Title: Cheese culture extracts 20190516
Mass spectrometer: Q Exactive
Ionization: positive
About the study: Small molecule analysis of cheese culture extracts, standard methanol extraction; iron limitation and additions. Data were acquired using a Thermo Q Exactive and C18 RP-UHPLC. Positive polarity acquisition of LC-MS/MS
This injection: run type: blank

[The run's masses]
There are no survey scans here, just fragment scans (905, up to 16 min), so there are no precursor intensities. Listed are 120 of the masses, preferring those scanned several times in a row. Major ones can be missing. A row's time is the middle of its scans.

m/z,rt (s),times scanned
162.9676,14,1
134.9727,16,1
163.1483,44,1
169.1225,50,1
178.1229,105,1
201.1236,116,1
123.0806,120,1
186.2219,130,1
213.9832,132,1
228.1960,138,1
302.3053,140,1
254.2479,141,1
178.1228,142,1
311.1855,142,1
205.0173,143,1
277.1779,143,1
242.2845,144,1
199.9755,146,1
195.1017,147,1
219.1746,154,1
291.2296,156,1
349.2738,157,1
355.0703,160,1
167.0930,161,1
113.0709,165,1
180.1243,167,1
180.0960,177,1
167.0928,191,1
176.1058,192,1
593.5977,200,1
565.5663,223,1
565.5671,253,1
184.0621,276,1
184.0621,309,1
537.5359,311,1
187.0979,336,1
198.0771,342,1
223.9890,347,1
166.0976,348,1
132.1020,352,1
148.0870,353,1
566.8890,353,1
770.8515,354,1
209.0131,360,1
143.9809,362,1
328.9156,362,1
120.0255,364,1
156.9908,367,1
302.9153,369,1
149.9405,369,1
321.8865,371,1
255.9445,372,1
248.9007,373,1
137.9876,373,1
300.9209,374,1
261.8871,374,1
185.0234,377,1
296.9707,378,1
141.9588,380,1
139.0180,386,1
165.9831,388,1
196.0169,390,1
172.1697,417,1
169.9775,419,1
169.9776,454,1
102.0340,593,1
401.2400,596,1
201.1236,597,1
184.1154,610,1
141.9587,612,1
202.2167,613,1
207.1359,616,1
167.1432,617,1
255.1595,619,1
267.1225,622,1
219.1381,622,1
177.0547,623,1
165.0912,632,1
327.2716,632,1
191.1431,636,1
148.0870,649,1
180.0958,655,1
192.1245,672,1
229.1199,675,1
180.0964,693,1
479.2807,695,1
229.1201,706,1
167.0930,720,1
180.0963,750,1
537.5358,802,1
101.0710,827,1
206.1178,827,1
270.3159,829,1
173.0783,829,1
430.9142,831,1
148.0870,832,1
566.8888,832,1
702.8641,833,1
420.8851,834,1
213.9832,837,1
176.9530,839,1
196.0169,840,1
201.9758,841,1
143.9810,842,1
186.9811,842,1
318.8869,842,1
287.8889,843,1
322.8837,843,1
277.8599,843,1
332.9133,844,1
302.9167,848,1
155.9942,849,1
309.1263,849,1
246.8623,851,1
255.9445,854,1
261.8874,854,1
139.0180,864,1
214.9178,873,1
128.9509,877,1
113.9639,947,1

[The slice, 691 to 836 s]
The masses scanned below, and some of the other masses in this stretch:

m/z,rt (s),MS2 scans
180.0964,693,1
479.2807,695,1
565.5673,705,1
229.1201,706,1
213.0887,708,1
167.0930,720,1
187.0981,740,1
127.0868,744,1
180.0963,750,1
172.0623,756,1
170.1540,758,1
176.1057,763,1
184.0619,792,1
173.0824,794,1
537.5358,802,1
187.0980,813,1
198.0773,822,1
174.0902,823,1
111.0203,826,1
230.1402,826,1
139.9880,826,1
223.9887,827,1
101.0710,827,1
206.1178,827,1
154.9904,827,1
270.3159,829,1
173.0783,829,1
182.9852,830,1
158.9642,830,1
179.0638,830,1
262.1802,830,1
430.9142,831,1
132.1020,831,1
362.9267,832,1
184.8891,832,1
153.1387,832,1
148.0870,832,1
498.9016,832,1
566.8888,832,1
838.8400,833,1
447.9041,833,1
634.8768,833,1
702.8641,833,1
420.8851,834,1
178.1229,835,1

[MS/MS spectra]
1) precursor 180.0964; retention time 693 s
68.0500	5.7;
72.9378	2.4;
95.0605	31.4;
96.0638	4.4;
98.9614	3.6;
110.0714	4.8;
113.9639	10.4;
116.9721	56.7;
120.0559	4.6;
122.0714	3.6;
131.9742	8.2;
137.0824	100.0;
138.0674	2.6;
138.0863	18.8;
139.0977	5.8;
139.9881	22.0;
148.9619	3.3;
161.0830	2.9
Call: Ion C8H11N4O+, likely [M+H]+ of C8H10N4O; structure open. What was isolated is the M+1 isotope of that ion. Estimated probability 0.85.

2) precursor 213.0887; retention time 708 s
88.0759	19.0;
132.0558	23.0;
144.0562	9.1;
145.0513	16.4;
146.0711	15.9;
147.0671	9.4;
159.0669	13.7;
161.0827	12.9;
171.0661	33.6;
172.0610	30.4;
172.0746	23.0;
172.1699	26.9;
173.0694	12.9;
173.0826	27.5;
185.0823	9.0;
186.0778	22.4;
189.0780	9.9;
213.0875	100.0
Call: Ion formula probably C10H9N6+. Estimated probability 0.64.
Assigned peaks:
213.0875 C10H9N6+ (precursor)
186.0778 C9H8N5+
173.0826 C9H9N4+
173.0694 C8H7N5+•
172.0746 C9H8N4+•
171.0661 C9H7N4+
159.0669 C8H7N4+
147.0671 C7H7N4+
146.0711 C8H8N3+
145.0513 C7H5N4+
144.0562 C8H6N3+
132.0558 C7H6N3+

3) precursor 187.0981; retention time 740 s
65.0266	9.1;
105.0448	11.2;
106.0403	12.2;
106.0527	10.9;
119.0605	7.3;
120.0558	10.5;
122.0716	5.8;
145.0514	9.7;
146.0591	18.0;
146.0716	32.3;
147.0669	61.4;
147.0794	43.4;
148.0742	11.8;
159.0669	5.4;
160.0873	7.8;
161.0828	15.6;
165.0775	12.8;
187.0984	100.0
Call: Ion formula probably C10H11N4+. Estimated probability 0.65.
Assigned peaks:
187.0984 C10H11N4+ (precursor)
161.0828 C8H9N4+
160.0873 C9H10N3+
159.0669 C8H7N4+
148.0742 C7H8N4+•
147.0794 C8H9N3+•
147.0669 C7H7N4+
146.0716 C8H8N3+
146.0591 C7H6N4+•
145.0514 C7H5N4+
122.0716 C6H8N3+
120.0558 C6H6N3+
119.0605 C7H7N2+
106.0527 C6H6N2+•
106.0403 C5H4N3+
105.0448 C6H5N2+
65.0266 C4H3N+•

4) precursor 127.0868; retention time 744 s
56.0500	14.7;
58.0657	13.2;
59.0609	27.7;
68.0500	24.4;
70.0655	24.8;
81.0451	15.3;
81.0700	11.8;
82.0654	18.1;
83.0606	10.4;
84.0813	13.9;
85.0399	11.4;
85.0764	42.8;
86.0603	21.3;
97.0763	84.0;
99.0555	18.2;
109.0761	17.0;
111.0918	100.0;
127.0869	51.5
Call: Ion formula C6H11N2O+; adduct and structure open. Estimated probability 1.00.
Assigned peaks:
127.0869 C6H11N2O+ (precursor)
109.0761 C6H9N2+
99.0555 C4H7N2O+
97.0763 C5H9N2+
86.0603 C4H8NO+
85.0764 C4H9N2+
85.0399 C3H5N2O+
84.0813 C5H10N+
83.0606 C4H7N2+
82.0654 C5H8N+
81.0451 C4H5N2+
70.0655 C4H8N+
68.0500 C4H6N+
59.0609 C2H7N2+
58.0657 C3H8N+
56.0500 C3H6N+

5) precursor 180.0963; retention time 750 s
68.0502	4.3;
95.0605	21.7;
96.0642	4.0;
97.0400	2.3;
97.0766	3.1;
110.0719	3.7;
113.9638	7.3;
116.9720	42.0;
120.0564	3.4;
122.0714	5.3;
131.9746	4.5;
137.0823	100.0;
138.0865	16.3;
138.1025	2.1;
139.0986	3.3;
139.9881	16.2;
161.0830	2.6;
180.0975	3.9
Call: Ion C8H11N4O+, likely [M+H]+ of C8H10N4O; structure open. What was isolated is the M+1 isotope of that ion. Estimated probability 0.83.

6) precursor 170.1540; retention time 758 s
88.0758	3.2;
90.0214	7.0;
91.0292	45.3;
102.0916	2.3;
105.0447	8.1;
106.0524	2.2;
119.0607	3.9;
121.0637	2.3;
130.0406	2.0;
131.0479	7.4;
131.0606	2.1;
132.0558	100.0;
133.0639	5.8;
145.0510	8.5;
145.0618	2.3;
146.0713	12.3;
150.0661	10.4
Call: Ion formula probably C10H20NO+. Much of the strong signal is not assigned to this ion.

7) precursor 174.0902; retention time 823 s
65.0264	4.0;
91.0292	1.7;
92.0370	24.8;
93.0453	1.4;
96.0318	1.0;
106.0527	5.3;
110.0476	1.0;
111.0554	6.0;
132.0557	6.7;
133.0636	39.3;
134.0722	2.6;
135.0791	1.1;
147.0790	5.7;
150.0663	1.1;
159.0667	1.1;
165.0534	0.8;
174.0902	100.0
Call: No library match. No formula scored well. Losses from the precursor: HCN to 147.0790. By mass alone: 132.0557 C7H6N3+.

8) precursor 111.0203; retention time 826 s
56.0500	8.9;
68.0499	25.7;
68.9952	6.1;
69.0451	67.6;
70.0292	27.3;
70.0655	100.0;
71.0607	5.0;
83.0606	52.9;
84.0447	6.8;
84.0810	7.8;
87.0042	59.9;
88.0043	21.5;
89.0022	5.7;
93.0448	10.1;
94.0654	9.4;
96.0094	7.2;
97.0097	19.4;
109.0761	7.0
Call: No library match. No formula scored well.

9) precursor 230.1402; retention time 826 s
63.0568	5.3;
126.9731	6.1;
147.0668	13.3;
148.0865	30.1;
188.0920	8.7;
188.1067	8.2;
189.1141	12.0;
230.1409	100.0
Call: Ion formula probably C12H16N5+. This scan alone may not settle the call. Estimated probability 0.80.
Assigned peaks:
230.1409 C12H16N5+ (precursor)
189.1141 C10H13N4+
188.1067 C10H12N4+•
148.0865 C8H10N3+
147.0668 C7H7N4+

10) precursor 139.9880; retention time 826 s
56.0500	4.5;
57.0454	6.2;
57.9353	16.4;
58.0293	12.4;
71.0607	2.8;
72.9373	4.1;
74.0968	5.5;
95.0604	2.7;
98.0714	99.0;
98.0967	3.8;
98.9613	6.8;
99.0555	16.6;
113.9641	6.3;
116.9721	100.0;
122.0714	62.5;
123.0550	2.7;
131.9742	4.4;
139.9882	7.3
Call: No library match. No formula scored well.

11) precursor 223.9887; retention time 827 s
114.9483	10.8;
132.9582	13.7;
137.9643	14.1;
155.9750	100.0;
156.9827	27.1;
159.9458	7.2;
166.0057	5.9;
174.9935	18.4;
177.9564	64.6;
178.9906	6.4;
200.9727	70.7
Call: Reads as inorganic or metal-containing ion. Estimated probability 0.80.

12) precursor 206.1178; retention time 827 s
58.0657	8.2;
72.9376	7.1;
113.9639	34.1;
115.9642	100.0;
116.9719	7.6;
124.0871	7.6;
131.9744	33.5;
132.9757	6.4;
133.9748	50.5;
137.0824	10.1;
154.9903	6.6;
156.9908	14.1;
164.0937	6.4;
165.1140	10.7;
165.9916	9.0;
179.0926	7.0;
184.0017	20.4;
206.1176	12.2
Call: Ion formula probably C12H16NO2+. This spectrum alone may not be enough to confirm it. Much of the strong signal is not assigned to this ion.

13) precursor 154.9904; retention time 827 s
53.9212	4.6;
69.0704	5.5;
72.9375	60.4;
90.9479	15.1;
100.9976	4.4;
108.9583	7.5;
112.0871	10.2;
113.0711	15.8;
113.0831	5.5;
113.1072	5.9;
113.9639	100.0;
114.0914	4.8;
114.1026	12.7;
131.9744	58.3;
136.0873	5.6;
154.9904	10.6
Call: Reads as inorganic or metal-containing ion. Estimated probability 0.80.

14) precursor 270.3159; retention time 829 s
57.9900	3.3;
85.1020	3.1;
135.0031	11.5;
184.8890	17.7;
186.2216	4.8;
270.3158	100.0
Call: Ion formula C18H40N+; adduct and structure open.

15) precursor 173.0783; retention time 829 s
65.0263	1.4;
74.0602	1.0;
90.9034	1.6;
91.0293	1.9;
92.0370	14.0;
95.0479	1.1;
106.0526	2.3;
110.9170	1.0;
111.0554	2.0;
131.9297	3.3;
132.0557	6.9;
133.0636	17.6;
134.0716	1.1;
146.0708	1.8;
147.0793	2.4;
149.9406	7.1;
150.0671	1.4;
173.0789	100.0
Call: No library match. No formula scored well. By mass alone: 134.0716 C7H8N3+, 111.0554 C5H7N2O+, 91.0293 C5H3N2+.

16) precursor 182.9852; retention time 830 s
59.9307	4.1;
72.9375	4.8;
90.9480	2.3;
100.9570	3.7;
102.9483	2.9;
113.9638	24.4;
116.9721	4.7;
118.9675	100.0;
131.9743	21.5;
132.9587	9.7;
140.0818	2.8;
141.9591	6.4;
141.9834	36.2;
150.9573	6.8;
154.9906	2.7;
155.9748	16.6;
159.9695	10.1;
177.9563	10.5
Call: Reads as inorganic or metal-containing ion. Estimated probability 0.80.

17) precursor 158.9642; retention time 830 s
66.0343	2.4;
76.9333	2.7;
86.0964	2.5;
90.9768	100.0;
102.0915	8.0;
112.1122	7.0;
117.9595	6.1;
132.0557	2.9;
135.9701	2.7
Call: Reads as salt cluster ion. Estimated probability 0.80.

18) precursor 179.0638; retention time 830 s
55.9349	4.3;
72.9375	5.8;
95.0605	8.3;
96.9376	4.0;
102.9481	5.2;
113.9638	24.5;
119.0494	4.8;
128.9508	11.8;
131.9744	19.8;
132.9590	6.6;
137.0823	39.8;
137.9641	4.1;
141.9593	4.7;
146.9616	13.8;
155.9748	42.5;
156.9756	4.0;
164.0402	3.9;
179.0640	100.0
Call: Ion formula probably C9H11N2S+. This spectrum alone may not be enough to confirm it. Much of the strong signal is not assigned to this ion.

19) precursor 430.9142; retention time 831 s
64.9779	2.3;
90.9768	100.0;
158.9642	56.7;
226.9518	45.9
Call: Reads as salt cluster ion. Estimated probability 0.84.

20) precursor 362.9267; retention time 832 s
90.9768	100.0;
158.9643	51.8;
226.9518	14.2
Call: Reads as salt cluster ion. Estimated probability 0.94.

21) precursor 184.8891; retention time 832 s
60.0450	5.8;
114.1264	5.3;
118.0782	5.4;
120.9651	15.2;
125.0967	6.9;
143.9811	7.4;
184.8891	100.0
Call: Reads as inorganic or metal-containing ion. This scan alone may not settle the call. Estimated probability 0.78.

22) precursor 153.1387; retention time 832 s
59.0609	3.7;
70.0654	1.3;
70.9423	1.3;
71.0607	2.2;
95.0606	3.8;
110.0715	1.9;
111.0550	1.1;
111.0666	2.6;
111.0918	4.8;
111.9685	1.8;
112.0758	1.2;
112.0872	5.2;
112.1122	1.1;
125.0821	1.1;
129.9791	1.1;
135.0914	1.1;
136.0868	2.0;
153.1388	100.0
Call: Ion formula C9H17N2+; adduct and structure open.

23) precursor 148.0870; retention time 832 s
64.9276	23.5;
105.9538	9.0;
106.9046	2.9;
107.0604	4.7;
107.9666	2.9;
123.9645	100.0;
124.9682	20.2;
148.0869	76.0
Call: Ion formula probably C8H10N3+. Much of the strong signal is not assigned to this ion.

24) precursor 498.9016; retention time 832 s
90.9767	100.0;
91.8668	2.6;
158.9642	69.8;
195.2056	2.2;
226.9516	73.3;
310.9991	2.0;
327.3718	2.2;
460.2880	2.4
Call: Reads as salt cluster ion. Estimated probability 0.96.

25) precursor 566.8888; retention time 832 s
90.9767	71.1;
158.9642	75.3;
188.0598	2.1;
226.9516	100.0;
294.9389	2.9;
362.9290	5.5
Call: Reads as salt cluster ion. Estimated probability 0.80.

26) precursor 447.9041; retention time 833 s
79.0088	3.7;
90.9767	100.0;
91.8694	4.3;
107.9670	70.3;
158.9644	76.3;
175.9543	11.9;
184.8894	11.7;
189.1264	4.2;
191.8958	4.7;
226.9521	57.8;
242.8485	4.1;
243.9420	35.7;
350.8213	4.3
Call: Reads as inorganic or metal-containing ion. Estimated probability 0.80.

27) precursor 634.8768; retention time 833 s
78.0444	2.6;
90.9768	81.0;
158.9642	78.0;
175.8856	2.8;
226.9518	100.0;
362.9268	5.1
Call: Reads as salt cluster ion. Estimated probability 0.80.

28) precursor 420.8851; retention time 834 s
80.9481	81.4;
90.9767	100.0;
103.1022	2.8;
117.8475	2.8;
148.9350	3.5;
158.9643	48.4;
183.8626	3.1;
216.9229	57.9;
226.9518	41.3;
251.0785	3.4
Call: Reads as inorganic or metal-containing ion. Estimated probability 0.80.

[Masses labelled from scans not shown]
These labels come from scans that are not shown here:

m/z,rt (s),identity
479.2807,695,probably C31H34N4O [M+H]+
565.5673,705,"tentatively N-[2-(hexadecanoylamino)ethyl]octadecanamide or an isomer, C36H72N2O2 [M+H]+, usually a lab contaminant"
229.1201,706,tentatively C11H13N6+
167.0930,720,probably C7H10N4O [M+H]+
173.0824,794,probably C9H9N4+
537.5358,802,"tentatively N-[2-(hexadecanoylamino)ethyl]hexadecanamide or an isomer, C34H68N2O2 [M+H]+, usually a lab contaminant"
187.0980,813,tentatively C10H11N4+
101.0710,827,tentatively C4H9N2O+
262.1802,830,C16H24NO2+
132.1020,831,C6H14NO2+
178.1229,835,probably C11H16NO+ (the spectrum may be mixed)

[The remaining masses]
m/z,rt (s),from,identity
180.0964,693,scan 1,perhaps an isotope peak of C8H11N4O+
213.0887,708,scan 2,tentatively C10H9N6+
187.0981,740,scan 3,tentatively C10H11N4+
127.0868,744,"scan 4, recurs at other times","C6H11N2O+ (perhaps background, or a peak's tail)"
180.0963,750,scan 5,perhaps an isotope peak of C8H11N4O+
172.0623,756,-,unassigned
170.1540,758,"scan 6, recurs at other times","tentatively C10H20NO+ (the spectrum may be mixed) (perhaps background, or a peak's tail)"
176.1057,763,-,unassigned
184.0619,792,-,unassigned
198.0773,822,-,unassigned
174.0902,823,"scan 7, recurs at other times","unassigned (perhaps background, or a peak's tail)"
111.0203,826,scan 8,unassigned
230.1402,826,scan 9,tentatively C12H16N5+
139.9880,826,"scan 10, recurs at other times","unassigned (perhaps background, or a peak's tail)"
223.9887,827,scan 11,probably an inorganic or metal-containing ion
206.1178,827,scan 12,tentatively C12H16NO2+ (the spectrum may be mixed)
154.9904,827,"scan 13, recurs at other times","probably an inorganic or metal-containing ion (perhaps background, or a peak's tail)"
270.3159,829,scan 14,probably C18H40N+
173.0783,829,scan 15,unassigned
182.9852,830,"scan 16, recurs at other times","probably an inorganic or metal-containing ion (perhaps background, or a peak's tail)"
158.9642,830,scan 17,probably a salt cluster ion
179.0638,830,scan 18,tentatively C9H11N2S+ (the spectrum may be mixed)
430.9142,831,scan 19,probably a salt cluster ion
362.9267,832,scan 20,probably a salt cluster ion
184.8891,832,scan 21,probably an inorganic or metal-containing ion
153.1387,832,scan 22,probably C9H17N2+
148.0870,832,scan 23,tentatively C8H10N3+ (the spectrum may be mixed)
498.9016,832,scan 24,probably a salt cluster ion
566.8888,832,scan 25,probably a salt cluster ion
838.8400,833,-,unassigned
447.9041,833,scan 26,probably an inorganic or metal-containing ion
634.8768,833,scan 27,probably a salt cluster ion
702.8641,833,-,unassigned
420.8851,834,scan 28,probably an inorganic or metal-containing ion